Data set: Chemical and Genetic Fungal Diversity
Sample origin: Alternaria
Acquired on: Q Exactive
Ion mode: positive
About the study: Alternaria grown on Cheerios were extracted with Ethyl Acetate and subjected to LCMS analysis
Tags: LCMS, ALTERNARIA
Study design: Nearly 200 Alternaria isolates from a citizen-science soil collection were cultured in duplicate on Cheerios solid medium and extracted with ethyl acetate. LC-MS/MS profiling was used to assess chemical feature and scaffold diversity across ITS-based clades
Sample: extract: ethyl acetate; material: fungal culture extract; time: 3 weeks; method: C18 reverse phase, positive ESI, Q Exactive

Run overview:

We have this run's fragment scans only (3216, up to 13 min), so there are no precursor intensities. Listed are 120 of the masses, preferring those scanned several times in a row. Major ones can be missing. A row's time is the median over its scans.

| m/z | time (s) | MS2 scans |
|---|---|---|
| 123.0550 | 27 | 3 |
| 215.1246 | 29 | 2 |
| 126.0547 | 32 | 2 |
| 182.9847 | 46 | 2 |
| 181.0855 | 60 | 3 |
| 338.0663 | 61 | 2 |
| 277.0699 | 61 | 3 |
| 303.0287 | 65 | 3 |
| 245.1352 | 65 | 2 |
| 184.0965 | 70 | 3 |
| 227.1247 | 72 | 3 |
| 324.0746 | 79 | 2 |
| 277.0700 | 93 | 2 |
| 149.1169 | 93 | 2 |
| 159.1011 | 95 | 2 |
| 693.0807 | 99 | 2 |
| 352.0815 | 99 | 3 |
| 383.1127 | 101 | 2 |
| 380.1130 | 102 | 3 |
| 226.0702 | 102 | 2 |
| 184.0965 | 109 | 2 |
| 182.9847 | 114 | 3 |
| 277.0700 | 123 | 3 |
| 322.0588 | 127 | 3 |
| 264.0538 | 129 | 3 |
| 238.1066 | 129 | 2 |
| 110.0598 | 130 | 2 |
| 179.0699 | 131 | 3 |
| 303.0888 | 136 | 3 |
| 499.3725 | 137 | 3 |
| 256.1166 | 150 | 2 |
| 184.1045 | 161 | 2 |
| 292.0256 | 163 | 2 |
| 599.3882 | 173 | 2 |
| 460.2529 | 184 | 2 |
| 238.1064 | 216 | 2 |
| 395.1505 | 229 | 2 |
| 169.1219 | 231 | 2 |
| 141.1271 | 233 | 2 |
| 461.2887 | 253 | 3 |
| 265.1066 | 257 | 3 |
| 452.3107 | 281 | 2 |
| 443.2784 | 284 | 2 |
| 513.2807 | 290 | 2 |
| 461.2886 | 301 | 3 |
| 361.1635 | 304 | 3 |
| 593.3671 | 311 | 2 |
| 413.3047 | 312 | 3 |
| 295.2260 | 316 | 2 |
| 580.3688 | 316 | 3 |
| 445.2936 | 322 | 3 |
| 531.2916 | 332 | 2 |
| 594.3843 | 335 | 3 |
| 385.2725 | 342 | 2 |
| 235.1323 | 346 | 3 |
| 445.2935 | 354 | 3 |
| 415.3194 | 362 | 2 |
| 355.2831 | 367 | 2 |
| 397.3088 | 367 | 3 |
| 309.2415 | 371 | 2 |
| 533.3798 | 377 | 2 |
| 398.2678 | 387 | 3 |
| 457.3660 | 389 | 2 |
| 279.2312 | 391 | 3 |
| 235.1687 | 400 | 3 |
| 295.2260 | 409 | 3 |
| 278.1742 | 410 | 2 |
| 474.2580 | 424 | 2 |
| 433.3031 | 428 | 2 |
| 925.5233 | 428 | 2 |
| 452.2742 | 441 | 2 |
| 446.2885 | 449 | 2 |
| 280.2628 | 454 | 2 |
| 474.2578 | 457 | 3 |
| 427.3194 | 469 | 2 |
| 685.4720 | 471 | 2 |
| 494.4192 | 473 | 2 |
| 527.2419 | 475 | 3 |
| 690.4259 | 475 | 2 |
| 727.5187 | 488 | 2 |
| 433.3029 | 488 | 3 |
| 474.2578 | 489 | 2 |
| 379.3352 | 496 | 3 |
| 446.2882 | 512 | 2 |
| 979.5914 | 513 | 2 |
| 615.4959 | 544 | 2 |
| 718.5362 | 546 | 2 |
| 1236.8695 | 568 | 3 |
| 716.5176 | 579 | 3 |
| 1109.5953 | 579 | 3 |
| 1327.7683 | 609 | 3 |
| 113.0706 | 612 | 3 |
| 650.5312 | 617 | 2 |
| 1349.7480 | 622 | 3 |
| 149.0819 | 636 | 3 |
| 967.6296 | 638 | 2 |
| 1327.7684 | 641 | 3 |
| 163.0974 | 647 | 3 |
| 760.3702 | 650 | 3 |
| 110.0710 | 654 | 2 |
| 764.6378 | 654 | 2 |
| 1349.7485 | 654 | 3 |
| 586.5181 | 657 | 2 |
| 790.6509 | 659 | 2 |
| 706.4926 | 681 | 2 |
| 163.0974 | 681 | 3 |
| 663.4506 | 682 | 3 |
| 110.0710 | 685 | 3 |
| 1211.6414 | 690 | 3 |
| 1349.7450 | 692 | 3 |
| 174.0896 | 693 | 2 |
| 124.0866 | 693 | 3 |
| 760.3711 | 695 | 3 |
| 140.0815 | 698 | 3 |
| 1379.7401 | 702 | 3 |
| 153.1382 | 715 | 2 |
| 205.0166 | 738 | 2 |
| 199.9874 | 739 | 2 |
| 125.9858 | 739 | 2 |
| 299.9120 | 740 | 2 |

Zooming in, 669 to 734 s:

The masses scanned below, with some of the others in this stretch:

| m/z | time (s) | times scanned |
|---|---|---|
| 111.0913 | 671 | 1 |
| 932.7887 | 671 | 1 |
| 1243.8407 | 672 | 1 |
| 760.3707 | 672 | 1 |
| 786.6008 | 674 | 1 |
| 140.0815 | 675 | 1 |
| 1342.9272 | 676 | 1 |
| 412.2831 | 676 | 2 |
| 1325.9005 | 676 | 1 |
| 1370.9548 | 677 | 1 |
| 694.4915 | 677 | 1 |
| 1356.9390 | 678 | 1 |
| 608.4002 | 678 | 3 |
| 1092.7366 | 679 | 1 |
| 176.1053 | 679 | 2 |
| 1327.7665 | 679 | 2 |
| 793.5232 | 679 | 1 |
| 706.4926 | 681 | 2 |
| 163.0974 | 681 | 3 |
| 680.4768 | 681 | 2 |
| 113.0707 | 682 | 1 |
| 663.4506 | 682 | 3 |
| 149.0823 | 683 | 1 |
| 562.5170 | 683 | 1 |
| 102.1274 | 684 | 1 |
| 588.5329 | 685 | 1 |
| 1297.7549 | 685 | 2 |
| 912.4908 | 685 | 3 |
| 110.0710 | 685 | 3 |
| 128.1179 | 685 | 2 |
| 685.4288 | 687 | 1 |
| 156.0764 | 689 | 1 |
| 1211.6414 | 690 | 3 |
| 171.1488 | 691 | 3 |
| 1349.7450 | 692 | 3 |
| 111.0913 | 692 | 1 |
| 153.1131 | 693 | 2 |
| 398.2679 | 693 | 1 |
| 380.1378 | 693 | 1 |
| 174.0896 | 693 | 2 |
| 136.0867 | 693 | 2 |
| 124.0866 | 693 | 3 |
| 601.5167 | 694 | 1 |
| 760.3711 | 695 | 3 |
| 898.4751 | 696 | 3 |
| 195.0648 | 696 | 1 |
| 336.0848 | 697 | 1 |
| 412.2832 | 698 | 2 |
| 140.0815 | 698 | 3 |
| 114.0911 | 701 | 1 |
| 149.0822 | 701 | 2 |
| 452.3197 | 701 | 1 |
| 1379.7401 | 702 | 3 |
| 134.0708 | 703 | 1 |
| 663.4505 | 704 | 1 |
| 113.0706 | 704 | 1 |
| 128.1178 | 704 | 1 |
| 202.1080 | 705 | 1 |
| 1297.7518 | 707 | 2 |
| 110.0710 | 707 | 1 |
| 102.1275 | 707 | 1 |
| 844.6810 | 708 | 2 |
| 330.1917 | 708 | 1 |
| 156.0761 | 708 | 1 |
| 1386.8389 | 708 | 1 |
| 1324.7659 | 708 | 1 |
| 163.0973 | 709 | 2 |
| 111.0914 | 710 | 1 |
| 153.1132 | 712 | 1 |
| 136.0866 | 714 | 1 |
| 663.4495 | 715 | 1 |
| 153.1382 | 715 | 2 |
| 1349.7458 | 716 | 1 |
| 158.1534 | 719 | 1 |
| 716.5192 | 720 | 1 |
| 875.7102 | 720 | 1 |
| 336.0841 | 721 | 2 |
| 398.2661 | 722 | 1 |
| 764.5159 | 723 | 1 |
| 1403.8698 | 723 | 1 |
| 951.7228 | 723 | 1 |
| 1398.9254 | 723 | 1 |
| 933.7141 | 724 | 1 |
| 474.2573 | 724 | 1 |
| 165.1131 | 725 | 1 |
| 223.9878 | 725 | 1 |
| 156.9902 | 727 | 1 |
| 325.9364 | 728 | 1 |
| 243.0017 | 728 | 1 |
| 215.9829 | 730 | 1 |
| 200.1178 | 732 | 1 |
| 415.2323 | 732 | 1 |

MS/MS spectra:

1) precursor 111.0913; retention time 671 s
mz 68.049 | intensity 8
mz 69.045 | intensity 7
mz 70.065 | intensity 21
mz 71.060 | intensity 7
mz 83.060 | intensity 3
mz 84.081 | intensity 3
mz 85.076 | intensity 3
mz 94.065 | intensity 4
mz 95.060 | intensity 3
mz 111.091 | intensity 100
Ion formula C6H11N2+; adduct and structure open. Confidence 1.00.
Annotated peaks: m/z 68.049 C4H6N+ loss of C2H5N; m/z 69.045 C3H5N2+ loss of C3H6; m/z 70.065 C4H8N+ loss of C2H3N; m/z 71.060 C3H7N2+ loss of C3H4; m/z 83.060 C4H7N2+ loss of C2H4; m/z 84.081 C5H10N+ loss of HCN; m/z 85.076 C4H9N2+ loss of C2H2; m/z 94.065 C6H8N+ loss of NH3; m/z 95.060 C5H7N2+ loss of CH4; m/z 111.091 C6H11N2+ (precursor)

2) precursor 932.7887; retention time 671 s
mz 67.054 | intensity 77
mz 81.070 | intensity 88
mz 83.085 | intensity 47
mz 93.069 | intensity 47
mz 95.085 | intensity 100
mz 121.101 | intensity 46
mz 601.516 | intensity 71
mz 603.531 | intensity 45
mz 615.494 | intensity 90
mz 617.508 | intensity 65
Ion formula probably C57H106NO8+.
Annotated peaks: m/z 67.054 C5H7+; m/z 81.070 C6H9+; m/z 83.085 C6H11+; m/z 93.069 C7H9+; m/z 95.085 C7H11+; m/z 121.101 C9H13+; m/z 601.516 C39H69O4+; m/z 603.531 C39H71O4+

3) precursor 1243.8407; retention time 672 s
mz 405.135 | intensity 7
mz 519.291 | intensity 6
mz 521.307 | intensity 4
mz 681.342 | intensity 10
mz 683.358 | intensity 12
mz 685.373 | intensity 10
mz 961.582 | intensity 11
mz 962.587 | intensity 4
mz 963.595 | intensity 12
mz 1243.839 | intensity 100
Unknown.

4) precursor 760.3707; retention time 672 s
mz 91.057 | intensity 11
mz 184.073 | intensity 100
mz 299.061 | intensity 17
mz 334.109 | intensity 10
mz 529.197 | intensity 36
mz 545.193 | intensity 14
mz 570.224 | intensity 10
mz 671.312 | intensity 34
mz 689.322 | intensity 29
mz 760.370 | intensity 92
No annotation.

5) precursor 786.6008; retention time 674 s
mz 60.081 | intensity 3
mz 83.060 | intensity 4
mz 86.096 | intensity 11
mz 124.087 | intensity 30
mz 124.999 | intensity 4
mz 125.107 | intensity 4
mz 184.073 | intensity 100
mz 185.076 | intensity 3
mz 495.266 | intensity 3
Level 3: PC 36:2 | C44H84NO8P | [M+H]+.
Annotated peaks: m/z 86.096 C5H12N+; m/z 124.999 C2H6O4P+; m/z 184.073 C5H15NO4P+

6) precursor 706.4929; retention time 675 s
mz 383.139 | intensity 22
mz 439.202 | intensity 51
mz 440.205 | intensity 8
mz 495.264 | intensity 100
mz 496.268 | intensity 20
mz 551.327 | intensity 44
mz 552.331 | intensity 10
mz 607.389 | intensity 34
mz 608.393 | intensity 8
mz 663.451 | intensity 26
Tentative formulas, best first: C44H69NO4P+ 0.11.

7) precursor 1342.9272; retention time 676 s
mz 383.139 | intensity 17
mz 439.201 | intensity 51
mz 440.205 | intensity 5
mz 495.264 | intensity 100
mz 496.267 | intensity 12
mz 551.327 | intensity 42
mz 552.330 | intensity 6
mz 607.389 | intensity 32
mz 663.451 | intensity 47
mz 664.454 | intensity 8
[2M+NH4]+ of C42H63O4P, probably Tris(2,4-di-tert-butylphenyl)phosphate, CC(C)(C)c1ccc(OP(=O)(Oc2ccc(C(C)(C)C)cc2C(C)(C)C)Oc2ccc(C(C)(C)C)cc2C(C)(C)C)c(C(C)(C)C)c1. Confidence 0.74. Likely class: Organic phosphoric acids and derivatives. Another ion of the same compound would help confirm this.
Annotated peaks: m/z 383.139 C22H24O4P+; m/z 439.201 C26H32O4P+

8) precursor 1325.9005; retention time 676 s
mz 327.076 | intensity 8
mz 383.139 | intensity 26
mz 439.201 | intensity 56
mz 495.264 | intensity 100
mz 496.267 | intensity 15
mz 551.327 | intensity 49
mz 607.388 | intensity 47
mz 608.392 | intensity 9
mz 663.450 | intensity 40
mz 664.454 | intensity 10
Comes out with scan 7, and the two masses fit one molecule, C42H63O4P, as [2M+NH4]+ there and [2M+H]+ here. [2M+H]+ of C42H63O4P, probably Tris(2,4-di-tert-butylphenyl)phosphate, CC(C)(C)c1ccc(OP(=O)(Oc2ccc(C(C)(C)C)cc2C(C)(C)C)Oc2ccc(C(C)(C)C)cc2C(C)(C)C)c(C(C)(C)C)c1. Confidence 0.75. Likely class: Organic phosphoric acids and derivatives. Another ion of the same compound would help confirm this.
Annotated peaks: m/z 327.076 C18H16O4P+; m/z 383.139 C22H24O4P+

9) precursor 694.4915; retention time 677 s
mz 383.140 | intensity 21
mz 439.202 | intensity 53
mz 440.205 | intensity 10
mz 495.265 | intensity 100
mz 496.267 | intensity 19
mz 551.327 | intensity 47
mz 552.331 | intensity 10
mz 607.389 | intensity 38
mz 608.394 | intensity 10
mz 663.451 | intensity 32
Mass differences fit CH5N to 663.451.

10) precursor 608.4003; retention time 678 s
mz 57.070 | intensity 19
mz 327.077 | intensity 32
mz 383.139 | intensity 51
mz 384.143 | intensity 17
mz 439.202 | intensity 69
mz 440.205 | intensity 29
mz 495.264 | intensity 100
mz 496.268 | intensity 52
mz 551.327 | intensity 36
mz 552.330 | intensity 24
Ion formula C31H54N5O7+; adduct and structure open. This scan alone may not settle the call. Some main peaks are unassigned, so the spectrum may be mixed.

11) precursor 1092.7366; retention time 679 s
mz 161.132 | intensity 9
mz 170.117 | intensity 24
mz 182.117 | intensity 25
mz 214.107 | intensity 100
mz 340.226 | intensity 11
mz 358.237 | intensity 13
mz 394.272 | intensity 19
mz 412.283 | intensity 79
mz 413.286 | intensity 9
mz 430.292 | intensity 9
Fragments with one fitting formula: 170.117 C9H16NO2+, 161.132 C12H17+.

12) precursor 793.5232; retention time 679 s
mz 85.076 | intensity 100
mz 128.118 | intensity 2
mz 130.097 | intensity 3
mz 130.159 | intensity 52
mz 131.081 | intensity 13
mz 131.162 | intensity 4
Fragments with one fitting formula: 131.081 C5H11N2O2+, 130.159 C8H20N+, 85.076 C4H9N2+.

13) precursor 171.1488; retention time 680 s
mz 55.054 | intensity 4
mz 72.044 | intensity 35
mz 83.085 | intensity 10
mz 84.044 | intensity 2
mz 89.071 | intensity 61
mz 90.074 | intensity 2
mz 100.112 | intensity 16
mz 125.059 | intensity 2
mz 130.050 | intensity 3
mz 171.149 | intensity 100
Likely formula C9H18N2O ([M+H]+, ion C9H19N2O+). Confidence 0.87.
Annotated peaks: m/z 55.054 C4H7+; m/z 72.044 C3H6NO+ loss of C6H13N; m/z 83.085 C6H11+ loss of C3H8N2O; m/z 89.071 C3H9N2O+ loss of C6H10; m/z 100.112 C6H14N+ loss of C3H5NO; m/z 171.149 C9H19N2O+ (precursor)
Chance of each structure for C9H18N2O [M+H]+: 3-Cyclohexyl-1,1-dimethylurea, CN(C)C(=O)NC1CCCCC1, p=0.27; not listed, p=0.73

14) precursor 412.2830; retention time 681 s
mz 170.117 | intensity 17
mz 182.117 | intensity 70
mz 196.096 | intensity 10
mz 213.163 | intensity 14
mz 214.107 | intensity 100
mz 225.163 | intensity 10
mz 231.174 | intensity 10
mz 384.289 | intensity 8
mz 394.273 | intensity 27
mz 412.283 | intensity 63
Ion formula C26H38NO3+; adduct and structure open. Confidence 0.99. Likely class: Prenol lipids.
Annotated peaks: m/z 170.117 C9H16NO2+; m/z 182.117 C10H16NO2+; m/z 196.096 C10H14NO3+; m/z 213.163 C16H21+; m/z 225.163 C17H21+; m/z 231.174 C16H23O+; m/z 384.289 C25H38NO2+ loss of CO; m/z 394.273 C26H36NO2+ loss of H2O; m/z 412.283 C26H38NO3+ (precursor)

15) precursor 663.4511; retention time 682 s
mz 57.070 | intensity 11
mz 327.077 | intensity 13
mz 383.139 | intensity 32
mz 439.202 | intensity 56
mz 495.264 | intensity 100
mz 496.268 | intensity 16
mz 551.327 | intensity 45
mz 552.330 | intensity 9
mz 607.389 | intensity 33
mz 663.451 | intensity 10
Putatively Tris(2,4-di-tert-butylphenyl)phosphate (C42H63O4P, [M+H]+): CC(C)(C)c1ccc(OP(=O)(Oc2ccc(C(C)(C)C)cc2C(C)(C)C)Oc2ccc(C(C)(C)C)cc2C(C)(C)C)c(C(C)(C)C)c1. (Organic phosphoric acids and derivatives).
Annotated peaks: m/z 327.077 C18H16O4P+; m/z 383.139 C22H24O4P+; m/z 439.202 C26H32O4P+; m/z 495.264 C30H40O4P+; m/z 551.327 C34H48O4P+; m/z 607.389 C38H56O4P+ loss of C4H8; m/z 663.451 C42H64O4P+ (precursor)

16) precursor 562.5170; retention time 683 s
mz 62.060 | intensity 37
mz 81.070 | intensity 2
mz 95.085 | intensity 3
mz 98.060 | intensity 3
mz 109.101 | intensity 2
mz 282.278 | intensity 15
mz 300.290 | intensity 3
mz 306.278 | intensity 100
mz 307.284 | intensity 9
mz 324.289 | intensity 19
Likely formula C36H67NO3 ([M+H]+, ion C36H68NO3+). Confidence 0.78. Likely class: Fatty Acyls.
Annotated peaks: m/z 62.060 C2H8NO+; m/z 282.278 C18H36NO+; m/z 306.278 C20H36NO+; m/z 324.289 C20H38NO2+
Chance of each structure for C36H67NO3 [M+H]+: CCCCCC=CCC=CCCCCCCCC(=O)NCCOC(=O)CCCCCCCCCCCCCCC (in silico), p=0.15; N-hexadecanoyl-N-(2-hydroxyethyl)octadeca-9,12-dienamide, CCCCCC=CCC=CCCCCCCCC(=O)N(CCO)C(=O)CCCCCCCCCCCCCCC, p=0.07; 2-(hexadecanoylamino)ethyl (9Z,12Z)-octadeca-9,12-dienoate, CCCCCC=CCC=CCCCCCCCC(=O)OCCNC(=O)CCCCCCCCCCCCCCC, p=0.06; not listed, p=0.72

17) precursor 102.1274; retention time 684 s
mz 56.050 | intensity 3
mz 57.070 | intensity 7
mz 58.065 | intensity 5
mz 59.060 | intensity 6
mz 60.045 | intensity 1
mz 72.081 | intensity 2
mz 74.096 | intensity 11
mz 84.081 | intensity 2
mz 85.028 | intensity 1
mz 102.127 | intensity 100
[M+H]+ of C6H15N; best candidate, uncertain: Triethylamine, CCN(CC)CC. Confidence 0.61. Likely class: Organonitrogen compounds.
Annotated peaks: m/z 57.070 C4H9+ loss of C2H7N; m/z 58.065 C3H8N+ loss of C3H8; m/z 72.081 C4H10N+ loss of C2H6; m/z 74.096 C4H12N+ loss of C2H4; m/z 102.127 C6H16N+ (precursor)
Chance of each structure for C6H15N [M+H]+: Triethylamine, CCN(CC)CC, p=0.61; N,N-dimethylbutylamine, CCCCN(C)C, p=0.04; hexylamine, CCCCCCN, p=0.03; not listed, p=0.32

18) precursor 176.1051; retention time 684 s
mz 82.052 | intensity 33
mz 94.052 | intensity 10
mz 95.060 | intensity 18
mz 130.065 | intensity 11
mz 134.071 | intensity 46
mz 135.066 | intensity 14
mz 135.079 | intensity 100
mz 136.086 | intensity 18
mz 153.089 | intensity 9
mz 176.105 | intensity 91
Fragments with one fitting formula: 136.086 C7H10N3+, 135.066 C6H7N4+, 134.071 C7H8N3+, 130.065 C9H8N+.

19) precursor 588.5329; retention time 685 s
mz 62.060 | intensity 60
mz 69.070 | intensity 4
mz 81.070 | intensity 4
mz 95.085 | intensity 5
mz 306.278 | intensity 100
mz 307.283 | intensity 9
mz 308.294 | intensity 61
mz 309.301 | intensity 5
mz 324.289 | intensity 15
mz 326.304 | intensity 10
Likely formula C38H69NO3 ([M+H]+, ion C38H70NO3+). Confidence 0.92. Likely class: Fatty Acyls.
Annotated peaks: m/z 62.060 C2H8NO+; m/z 81.070 C6H9+; m/z 95.085 C7H11+; m/z 306.278 C20H36NO+; m/z 308.294 C20H38NO+; m/z 324.289 C20H38NO2+; m/z 326.304 C20H40NO2+
Chance of each structure for C38H69NO3 [M+H]+: CCCCCC=CCC=CCCCCCCCC(=O)NCCOC(=O)CCCCCCCC=CCCCCCCCC (in silico), p=0.19; not listed, p=0.81

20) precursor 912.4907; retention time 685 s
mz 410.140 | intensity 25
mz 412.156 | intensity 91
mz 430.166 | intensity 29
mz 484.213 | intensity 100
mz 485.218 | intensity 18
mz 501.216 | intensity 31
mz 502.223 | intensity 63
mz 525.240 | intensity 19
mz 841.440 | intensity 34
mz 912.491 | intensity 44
Not annotated.

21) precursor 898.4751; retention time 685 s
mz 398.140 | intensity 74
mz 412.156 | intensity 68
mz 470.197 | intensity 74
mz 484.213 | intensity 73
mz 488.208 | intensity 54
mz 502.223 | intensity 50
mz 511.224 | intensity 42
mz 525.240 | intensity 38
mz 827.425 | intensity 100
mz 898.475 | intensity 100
No confident match or formula.

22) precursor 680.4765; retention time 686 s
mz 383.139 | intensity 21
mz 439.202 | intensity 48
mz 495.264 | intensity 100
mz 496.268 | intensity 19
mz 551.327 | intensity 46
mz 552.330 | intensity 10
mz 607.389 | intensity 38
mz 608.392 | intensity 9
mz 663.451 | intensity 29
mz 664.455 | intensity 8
Appears at about the same time as scan 15, and together they fit one molecule, C42H63O4P, as [M+H]+ there and [M+NH4]+ here. [M+NH4]+ of C42H63O4P, probably Tris(2,4-di-tert-butylphenyl)phosphate, CC(C)(C)c1ccc(OP(=O)(Oc2ccc(C(C)(C)C)cc2C(C)(C)C)Oc2ccc(C(C)(C)C)cc2C(C)(C)C)c(C(C)(C)C)c1. Confidence 0.86. Likely class: Organic phosphoric acids and derivatives.
Annotated peaks: m/z 383.139 C22H24O4P+; m/z 439.202 C26H32O4P+; m/z 495.264 C30H40O4P+; m/z 551.327 C34H48O4P+; m/z 607.389 C38H56O4P+ loss of C4H11N; m/z 663.451 C42H64O4P+ loss of NH3
Chance of each structure for C42H63O4P [M+NH4]+: Tris(2,4-di-tert-butylphenyl)phosphate, CC(C)(C)c1ccc(OP(=O)(Oc2ccc(C(C)(C)C)cc2C(C)(C)C)Oc2ccc(C(C)(C)C)cc2C(C)(C)C)c(C(C)(C)C)c1, p=0.86; not listed, p=0.14

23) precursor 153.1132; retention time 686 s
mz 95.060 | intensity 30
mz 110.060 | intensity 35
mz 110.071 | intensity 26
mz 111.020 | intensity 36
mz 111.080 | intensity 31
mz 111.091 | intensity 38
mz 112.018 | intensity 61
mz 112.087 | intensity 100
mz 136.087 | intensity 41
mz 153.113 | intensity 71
Ion formula C7H13N4+; adduct and structure open. Confidence 0.97.
Annotated peaks: m/z 95.060 C5H7N2+ loss of C2H6N2; m/z 110.071 C5H8N3+ loss of C2H5N; m/z 111.091 C6H11N2+ loss of CH2N2; m/z 112.087 C5H10N3+ loss of C2H3N; m/z 136.087 C7H10N3+ loss of NH3; m/z 153.113 C7H13N4+ (precursor)

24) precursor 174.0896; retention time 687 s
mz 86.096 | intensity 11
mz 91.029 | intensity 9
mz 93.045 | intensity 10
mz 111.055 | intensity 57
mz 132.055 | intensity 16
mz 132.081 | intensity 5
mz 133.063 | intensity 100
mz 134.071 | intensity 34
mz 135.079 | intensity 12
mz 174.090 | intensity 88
Fragments with one fitting formula: 134.071 C7H8N3+, 132.081 C9H10N+, 132.055 C7H6N3+, 86.096 C5H12N+.

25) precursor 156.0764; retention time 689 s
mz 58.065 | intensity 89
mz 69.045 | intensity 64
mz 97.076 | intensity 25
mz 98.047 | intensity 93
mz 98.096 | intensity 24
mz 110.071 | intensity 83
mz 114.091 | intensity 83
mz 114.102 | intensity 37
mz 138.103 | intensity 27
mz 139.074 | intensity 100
[M+H]+ of C6H9N3O2; best candidate, uncertain: histidine, NC(Cc1c[nH]cn1)C(=O)O. Confidence 0.58.
Annotated peaks: m/z 58.065 C3H8N+ loss of C3H2N2O2; m/z 69.045 C3H5N2+ loss of C3H5NO2; m/z 97.076 C5H9N2+ loss of CHNO2; m/z 110.071 C5H8N3+ loss of CH2O2; m/z 139.074 C6H9N3O+•
Chance of each structure for C6H9N3O2 [M+H]+: histidine, NC(Cc1c[nH]cn1)C(=O)O, p=0.58; not listed, p=0.42

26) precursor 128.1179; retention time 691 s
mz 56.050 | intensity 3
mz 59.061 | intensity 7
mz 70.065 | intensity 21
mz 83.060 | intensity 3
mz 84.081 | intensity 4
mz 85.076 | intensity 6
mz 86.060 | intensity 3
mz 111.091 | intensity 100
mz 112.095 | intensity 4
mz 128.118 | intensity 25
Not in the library, but it fragments like 1-Methylhistamine (Cn1cnc(CCN)c1) offset by +2.0157 = +H2. (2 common, 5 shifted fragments) Formula C6H13N3, [M+H]+. Treat the relationship as a lead only.
Annotated peaks: m/z 56.050 C3H6N+ loss of C3H8N2; m/z 70.065 C4H8N+ loss of C2H6N2; m/z 83.060 C4H7N2+ loss of C2H7N; m/z 84.081 C5H10N+ loss of CH4N2; m/z 111.091 C6H11N2+ loss of NH3; m/z 128.118 C6H14N3+ (precursor)

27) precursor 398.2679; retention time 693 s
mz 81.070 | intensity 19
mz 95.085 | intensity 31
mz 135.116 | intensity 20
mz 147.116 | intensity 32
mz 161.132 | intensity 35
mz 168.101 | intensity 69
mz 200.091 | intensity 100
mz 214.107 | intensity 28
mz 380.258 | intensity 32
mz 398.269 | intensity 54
Ion formula probably C25H36NO3+. Confidence 0.59.
Annotated peaks: m/z 81.070 C6H9+; m/z 95.085 C7H11+; m/z 135.116 C10H15+; m/z 147.116 C11H15+; m/z 161.132 C12H17+; m/z 168.101 C9H14NO2+; m/z 380.258 C25H34NO2+ loss of H2O; m/z 398.269 C25H36NO3+ (precursor)
Chance of each structure: CC1CC(C)C2C(C=CC(C3(C)OC3C)C2C(=O)C2=C(O)C(C(C)C)N(C)C2=O)C1 as [M+H-H2O]+, p=0.14; CC=C(C)C1C(C)=CC2C=CCC(C)C2C1C(O)=C1C(=O)C(C(C)C)N(C)C1=O as [M+H]+ (in silico), p=0.04; not listed, p=0.82

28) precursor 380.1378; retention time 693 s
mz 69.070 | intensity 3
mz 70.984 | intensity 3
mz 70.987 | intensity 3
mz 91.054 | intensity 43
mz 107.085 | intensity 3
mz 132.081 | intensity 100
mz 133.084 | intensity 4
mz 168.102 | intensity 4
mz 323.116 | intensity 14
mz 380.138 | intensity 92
[M+H]+ of C24H17N3O2, probably Benzomalvin B, CN1C(=O)c2ccccc2-n2c(nc3ccccc3c2=O)C1=Cc1ccccc1. Confidence 0.72. Likely class: Pyrimidodiazepines.
Annotated peaks: m/z 91.054 C7H7+ benzyl/tropylium; m/z 132.081 C9H10N+; m/z 323.116 C22H15N2O+ loss of C2H3NO; m/z 380.138 C24H18N3O2+ (precursor)
Chance of each structure for C24H17N3O2 [M+H]+: Benzomalvin B, CN1C(=O)c2ccccc2-n2c(nc3ccccc3c2=O)C1=Cc1ccccc1, p=0.72; not listed, p=0.28

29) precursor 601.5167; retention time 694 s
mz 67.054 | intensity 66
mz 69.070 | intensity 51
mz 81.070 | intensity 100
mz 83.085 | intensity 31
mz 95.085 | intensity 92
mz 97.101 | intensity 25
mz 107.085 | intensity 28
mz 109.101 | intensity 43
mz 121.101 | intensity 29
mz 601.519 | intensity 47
Likely formula C39H70O5 ([M+H-H2O]+, ion C39H69O4+). Confidence 0.90. Likely class: Glycerolipids.
Annotated peaks: m/z 67.054 C5H7+; m/z 69.070 C5H9+; m/z 81.070 C6H9+; m/z 83.085 C6H11+; m/z 95.085 C7H11+; m/z 97.101 C7H13+; m/z 107.085 C8H11+; m/z 109.101 C8H13+; m/z 121.101 C9H13+; m/z 601.519 C39H69O4+ (precursor)

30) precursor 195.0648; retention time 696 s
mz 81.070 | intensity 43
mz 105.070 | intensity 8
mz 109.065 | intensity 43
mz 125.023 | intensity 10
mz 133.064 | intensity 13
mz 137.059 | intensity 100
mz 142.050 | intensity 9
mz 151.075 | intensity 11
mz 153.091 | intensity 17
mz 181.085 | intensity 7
Likely formula C10H10O4 ([M+H]+, ion C10H11O4+). Confidence 0.76.
Annotated peaks: m/z 81.070 C6H9+; m/z 105.070 C8H9+ loss of C2H2O4; m/z 109.065 C7H9O+ loss of C3H2O3; m/z 125.023 C6H5O3+ loss of C4H6O; m/z 133.064 C9H9O+ loss of CH2O3; m/z 137.059 C8H9O2+ loss of C2H2O2; m/z 151.075 C9H11O2+ loss of CO2

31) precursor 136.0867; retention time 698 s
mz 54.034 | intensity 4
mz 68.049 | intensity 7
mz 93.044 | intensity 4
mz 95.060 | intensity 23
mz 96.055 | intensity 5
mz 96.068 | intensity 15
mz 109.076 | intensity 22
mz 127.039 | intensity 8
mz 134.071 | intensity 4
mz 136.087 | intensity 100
Ion formula C7H10N3+; adduct and structure open. Confidence 1.00.
Annotated peaks: m/z 54.034 C3H4N+ loss of C4H6N2; m/z 68.049 C4H6N+ loss of C3H4N2; m/z 93.044 C5H5N2+ loss of C2H5N; m/z 95.060 C5H7N2+ loss of C2H3N; m/z 96.055 C4H6N3+ loss of C3H4; m/z 109.076 C6H9N2+ loss of HCN; m/z 136.087 C7H10N3+ (precursor)

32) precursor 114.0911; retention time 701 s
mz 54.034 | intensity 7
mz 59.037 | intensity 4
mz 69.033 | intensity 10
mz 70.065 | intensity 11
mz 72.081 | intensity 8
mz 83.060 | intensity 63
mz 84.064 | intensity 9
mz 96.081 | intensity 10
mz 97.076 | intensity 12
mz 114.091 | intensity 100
Likely formula C6H11NO ([M+H]+, ion C6H12NO+).

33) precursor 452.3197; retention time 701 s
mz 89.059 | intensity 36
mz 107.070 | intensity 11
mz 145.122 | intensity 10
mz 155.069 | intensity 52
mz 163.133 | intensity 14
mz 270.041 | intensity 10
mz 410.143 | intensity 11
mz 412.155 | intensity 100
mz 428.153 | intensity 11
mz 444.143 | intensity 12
Ion formula C22H46NO8+; adduct and structure open. Some main peaks are unassigned, so the spectrum may be mixed.

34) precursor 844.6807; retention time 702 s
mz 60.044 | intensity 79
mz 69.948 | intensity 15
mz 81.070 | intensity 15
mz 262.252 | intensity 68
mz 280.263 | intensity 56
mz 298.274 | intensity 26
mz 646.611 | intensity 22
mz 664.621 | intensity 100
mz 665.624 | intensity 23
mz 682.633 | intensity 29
Tentatively the lipid HexCer 42:1;O4 (C48H93NO10, [M+H]+). Confidence 0.63.
Annotated peaks: m/z 60.044 C2H6NO+; m/z 81.070 C6H9+; m/z 262.252 C18H32N+; m/z 280.263 C18H34NO+; m/z 298.274 C18H36NO2+; m/z 646.611 C42H80NO3+; m/z 664.621 C42H82NO4+; m/z 682.633 C42H84NO5+

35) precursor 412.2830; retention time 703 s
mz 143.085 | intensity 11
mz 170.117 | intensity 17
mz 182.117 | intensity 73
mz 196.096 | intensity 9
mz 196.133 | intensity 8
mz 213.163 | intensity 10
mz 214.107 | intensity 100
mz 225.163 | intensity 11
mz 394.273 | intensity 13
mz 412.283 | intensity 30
Ion formula C26H38NO3+; adduct and structure open. Confidence 0.99.
Annotated peaks: m/z 143.085 C11H11+; m/z 170.117 C9H16NO2+; m/z 182.117 C10H16NO2+; m/z 196.096 C10H14NO3+; m/z 196.133 C11H18NO2+; m/z 213.163 C16H21+; m/z 225.163 C17H21+; m/z 394.273 C26H36NO2+ loss of H2O; m/z 412.283 C26H38NO3+ (precursor)

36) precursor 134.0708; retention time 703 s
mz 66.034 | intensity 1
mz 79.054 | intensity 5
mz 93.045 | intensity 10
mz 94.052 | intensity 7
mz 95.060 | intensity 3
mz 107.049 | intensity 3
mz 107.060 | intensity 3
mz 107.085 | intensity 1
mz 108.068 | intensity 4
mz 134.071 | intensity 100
Ion formula C7H8N3+; adduct and structure open. Confidence 1.00.
Annotated peaks: m/z 66.034 C4H4N+ loss of C3H4N2; m/z 79.054 C6H7+ loss of CHN3; m/z 93.045 C5H5N2+ loss of C2H3N; m/z 94.052 C5H6N2+•; m/z 95.060 C5H7N2+ loss of C2HN; m/z 107.060 C6H7N2+ loss of HCN; m/z 108.068 C6H8N2+•; m/z 134.071 C7H8N3+ (precursor)

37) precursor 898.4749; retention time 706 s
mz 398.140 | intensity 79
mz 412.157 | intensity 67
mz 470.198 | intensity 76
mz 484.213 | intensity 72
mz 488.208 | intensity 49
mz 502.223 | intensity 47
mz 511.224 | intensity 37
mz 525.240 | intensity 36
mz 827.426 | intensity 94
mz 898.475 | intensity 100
Unassigned.

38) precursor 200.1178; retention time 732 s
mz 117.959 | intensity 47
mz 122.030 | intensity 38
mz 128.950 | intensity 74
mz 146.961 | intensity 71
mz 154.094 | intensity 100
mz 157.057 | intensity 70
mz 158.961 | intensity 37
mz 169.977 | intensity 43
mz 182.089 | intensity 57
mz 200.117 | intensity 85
Not annotated.

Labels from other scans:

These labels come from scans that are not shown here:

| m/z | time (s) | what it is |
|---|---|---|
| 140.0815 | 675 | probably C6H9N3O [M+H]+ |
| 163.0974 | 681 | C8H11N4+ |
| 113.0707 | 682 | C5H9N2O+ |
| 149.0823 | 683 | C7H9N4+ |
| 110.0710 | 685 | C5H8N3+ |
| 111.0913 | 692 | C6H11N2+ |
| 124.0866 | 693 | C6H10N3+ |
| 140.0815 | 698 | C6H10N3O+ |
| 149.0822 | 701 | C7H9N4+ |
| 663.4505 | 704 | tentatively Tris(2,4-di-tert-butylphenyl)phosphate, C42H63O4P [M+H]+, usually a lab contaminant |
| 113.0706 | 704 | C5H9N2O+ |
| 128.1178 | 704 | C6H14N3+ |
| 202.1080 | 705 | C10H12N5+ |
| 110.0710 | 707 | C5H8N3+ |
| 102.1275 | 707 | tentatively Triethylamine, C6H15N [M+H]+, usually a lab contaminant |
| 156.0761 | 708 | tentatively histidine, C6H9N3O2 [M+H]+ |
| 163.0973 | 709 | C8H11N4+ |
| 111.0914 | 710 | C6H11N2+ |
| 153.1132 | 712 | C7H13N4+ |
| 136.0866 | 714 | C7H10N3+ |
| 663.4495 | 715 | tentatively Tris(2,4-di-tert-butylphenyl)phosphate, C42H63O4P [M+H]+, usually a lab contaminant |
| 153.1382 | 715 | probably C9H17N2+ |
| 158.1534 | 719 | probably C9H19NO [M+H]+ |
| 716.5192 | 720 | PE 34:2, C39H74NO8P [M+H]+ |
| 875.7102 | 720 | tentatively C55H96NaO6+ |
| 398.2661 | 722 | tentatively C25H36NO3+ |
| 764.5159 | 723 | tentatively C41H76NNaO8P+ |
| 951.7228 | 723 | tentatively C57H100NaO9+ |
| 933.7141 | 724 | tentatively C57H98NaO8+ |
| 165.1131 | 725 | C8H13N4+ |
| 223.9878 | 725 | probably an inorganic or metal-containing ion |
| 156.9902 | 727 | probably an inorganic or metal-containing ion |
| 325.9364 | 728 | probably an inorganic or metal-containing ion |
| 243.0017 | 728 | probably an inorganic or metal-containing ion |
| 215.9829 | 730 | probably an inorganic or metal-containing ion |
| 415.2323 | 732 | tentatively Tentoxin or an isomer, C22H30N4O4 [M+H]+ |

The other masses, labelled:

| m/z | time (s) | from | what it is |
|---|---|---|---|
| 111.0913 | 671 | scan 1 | C6H11N2+ |
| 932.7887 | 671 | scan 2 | tentatively C57H106NO8+ |
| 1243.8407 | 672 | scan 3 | not assigned |
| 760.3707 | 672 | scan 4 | not assigned |
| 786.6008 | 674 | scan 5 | PC 36:2, C44H84NO8P [M+H]+ |
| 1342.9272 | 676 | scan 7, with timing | probably [2M+NH4]+ of the molecule that gives 1325.9005 (likely Tris(2,4-di-tert-butylphenyl)phosphate), usually a lab contaminant |
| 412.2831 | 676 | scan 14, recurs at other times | C26H38NO3+ (perhaps background, or a peak's tail) |
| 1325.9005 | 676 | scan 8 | likely Tris(2,4-di-tert-butylphenyl)phosphate, C42H63O4P [2M+H]+, usually a lab contaminant |
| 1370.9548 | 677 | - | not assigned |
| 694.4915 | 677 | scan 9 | not assigned |
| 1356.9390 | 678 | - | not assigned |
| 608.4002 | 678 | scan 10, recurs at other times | probably C31H54N5O7+ (the spectrum may be mixed) (perhaps background, or a peak's tail) |
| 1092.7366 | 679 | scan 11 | not assigned |
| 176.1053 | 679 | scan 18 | not assigned |
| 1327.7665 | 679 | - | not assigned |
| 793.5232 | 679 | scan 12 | not assigned |
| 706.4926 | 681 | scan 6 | not assigned |
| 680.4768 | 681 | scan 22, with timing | probably [M+NH4]+ of the molecule that gives 663.4506 (putatively Tris(2,4-di-tert-butylphenyl)phosphate), usually a lab contaminant |
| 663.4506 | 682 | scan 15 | putatively Tris(2,4-di-tert-butylphenyl)phosphate, C42H63O4P [M+H]+, usually a lab contaminant |
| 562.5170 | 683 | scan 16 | probably C36H67NO3 [M+H]+ |
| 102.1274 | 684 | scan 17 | tentatively Triethylamine, C6H15N [M+H]+, usually a lab contaminant |
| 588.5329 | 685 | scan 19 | probably C38H69NO3 [M+H]+ |
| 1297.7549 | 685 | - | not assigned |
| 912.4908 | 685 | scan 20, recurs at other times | not assigned (perhaps background, or a peak's tail) |
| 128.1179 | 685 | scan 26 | probably C6H13N3 [M+H]+ |
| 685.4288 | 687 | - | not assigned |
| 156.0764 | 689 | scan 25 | tentatively histidine, C6H9N3O2 [M+H]+ |
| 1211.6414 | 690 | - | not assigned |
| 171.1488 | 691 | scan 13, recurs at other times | probably C9H18N2O [M+H]+ (perhaps background, or a peak's tail) |
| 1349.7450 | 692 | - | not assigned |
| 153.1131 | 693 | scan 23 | C7H13N4+ |
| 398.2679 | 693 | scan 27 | tentatively C25H36NO3+ |
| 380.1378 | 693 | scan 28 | likely Benzomalvin B, C24H17N3O2 [M+H]+ |
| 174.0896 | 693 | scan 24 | not assigned |
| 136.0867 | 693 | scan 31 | C7H10N3+ |
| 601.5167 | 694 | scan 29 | probably C39H70O5 [M+H-H2O]+ |
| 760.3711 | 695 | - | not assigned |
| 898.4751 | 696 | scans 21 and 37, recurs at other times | not assigned (perhaps background, or a peak's tail) |
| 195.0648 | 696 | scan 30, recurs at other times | probably C10H10O4 [M+H]+ (perhaps background, or a peak's tail) |
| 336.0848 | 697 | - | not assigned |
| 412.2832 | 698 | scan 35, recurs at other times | C26H38NO3+ (perhaps background, or a peak's tail) |
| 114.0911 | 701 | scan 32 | probably C6H11NO [M+H]+ |
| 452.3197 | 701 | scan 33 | probably C22H46NO8+ (the spectrum may be mixed) |
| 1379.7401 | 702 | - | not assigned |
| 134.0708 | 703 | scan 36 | C7H8N3+ |
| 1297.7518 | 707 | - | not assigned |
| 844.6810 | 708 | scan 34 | tentatively HexCer 42:1;O4, C48H93NO10 [M+H]+ |
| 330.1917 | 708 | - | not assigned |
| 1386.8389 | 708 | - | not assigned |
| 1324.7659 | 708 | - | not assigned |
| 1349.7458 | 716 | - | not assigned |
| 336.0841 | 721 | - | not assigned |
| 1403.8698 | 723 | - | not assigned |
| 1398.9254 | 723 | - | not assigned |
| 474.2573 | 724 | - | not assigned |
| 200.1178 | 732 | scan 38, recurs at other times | not assigned (perhaps background, or a peak's tail) |

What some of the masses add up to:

- At 676 s, 2 masses probably come from one molecule, likely Tris(2,4-di-tert-butylphenyl)phosphate (C42H63O4P), usually a lab contaminant: 1325.9005 [2M+H]+ and 1342.9272 [2M+NH4]+.
- At 682 s, 2 masses probably come from one molecule, putatively Tris(2,4-di-tert-butylphenyl)phosphate (C42H63O4P), usually a lab contaminant: 663.4506 [M+H]+ and 680.4768 [M+NH4]+.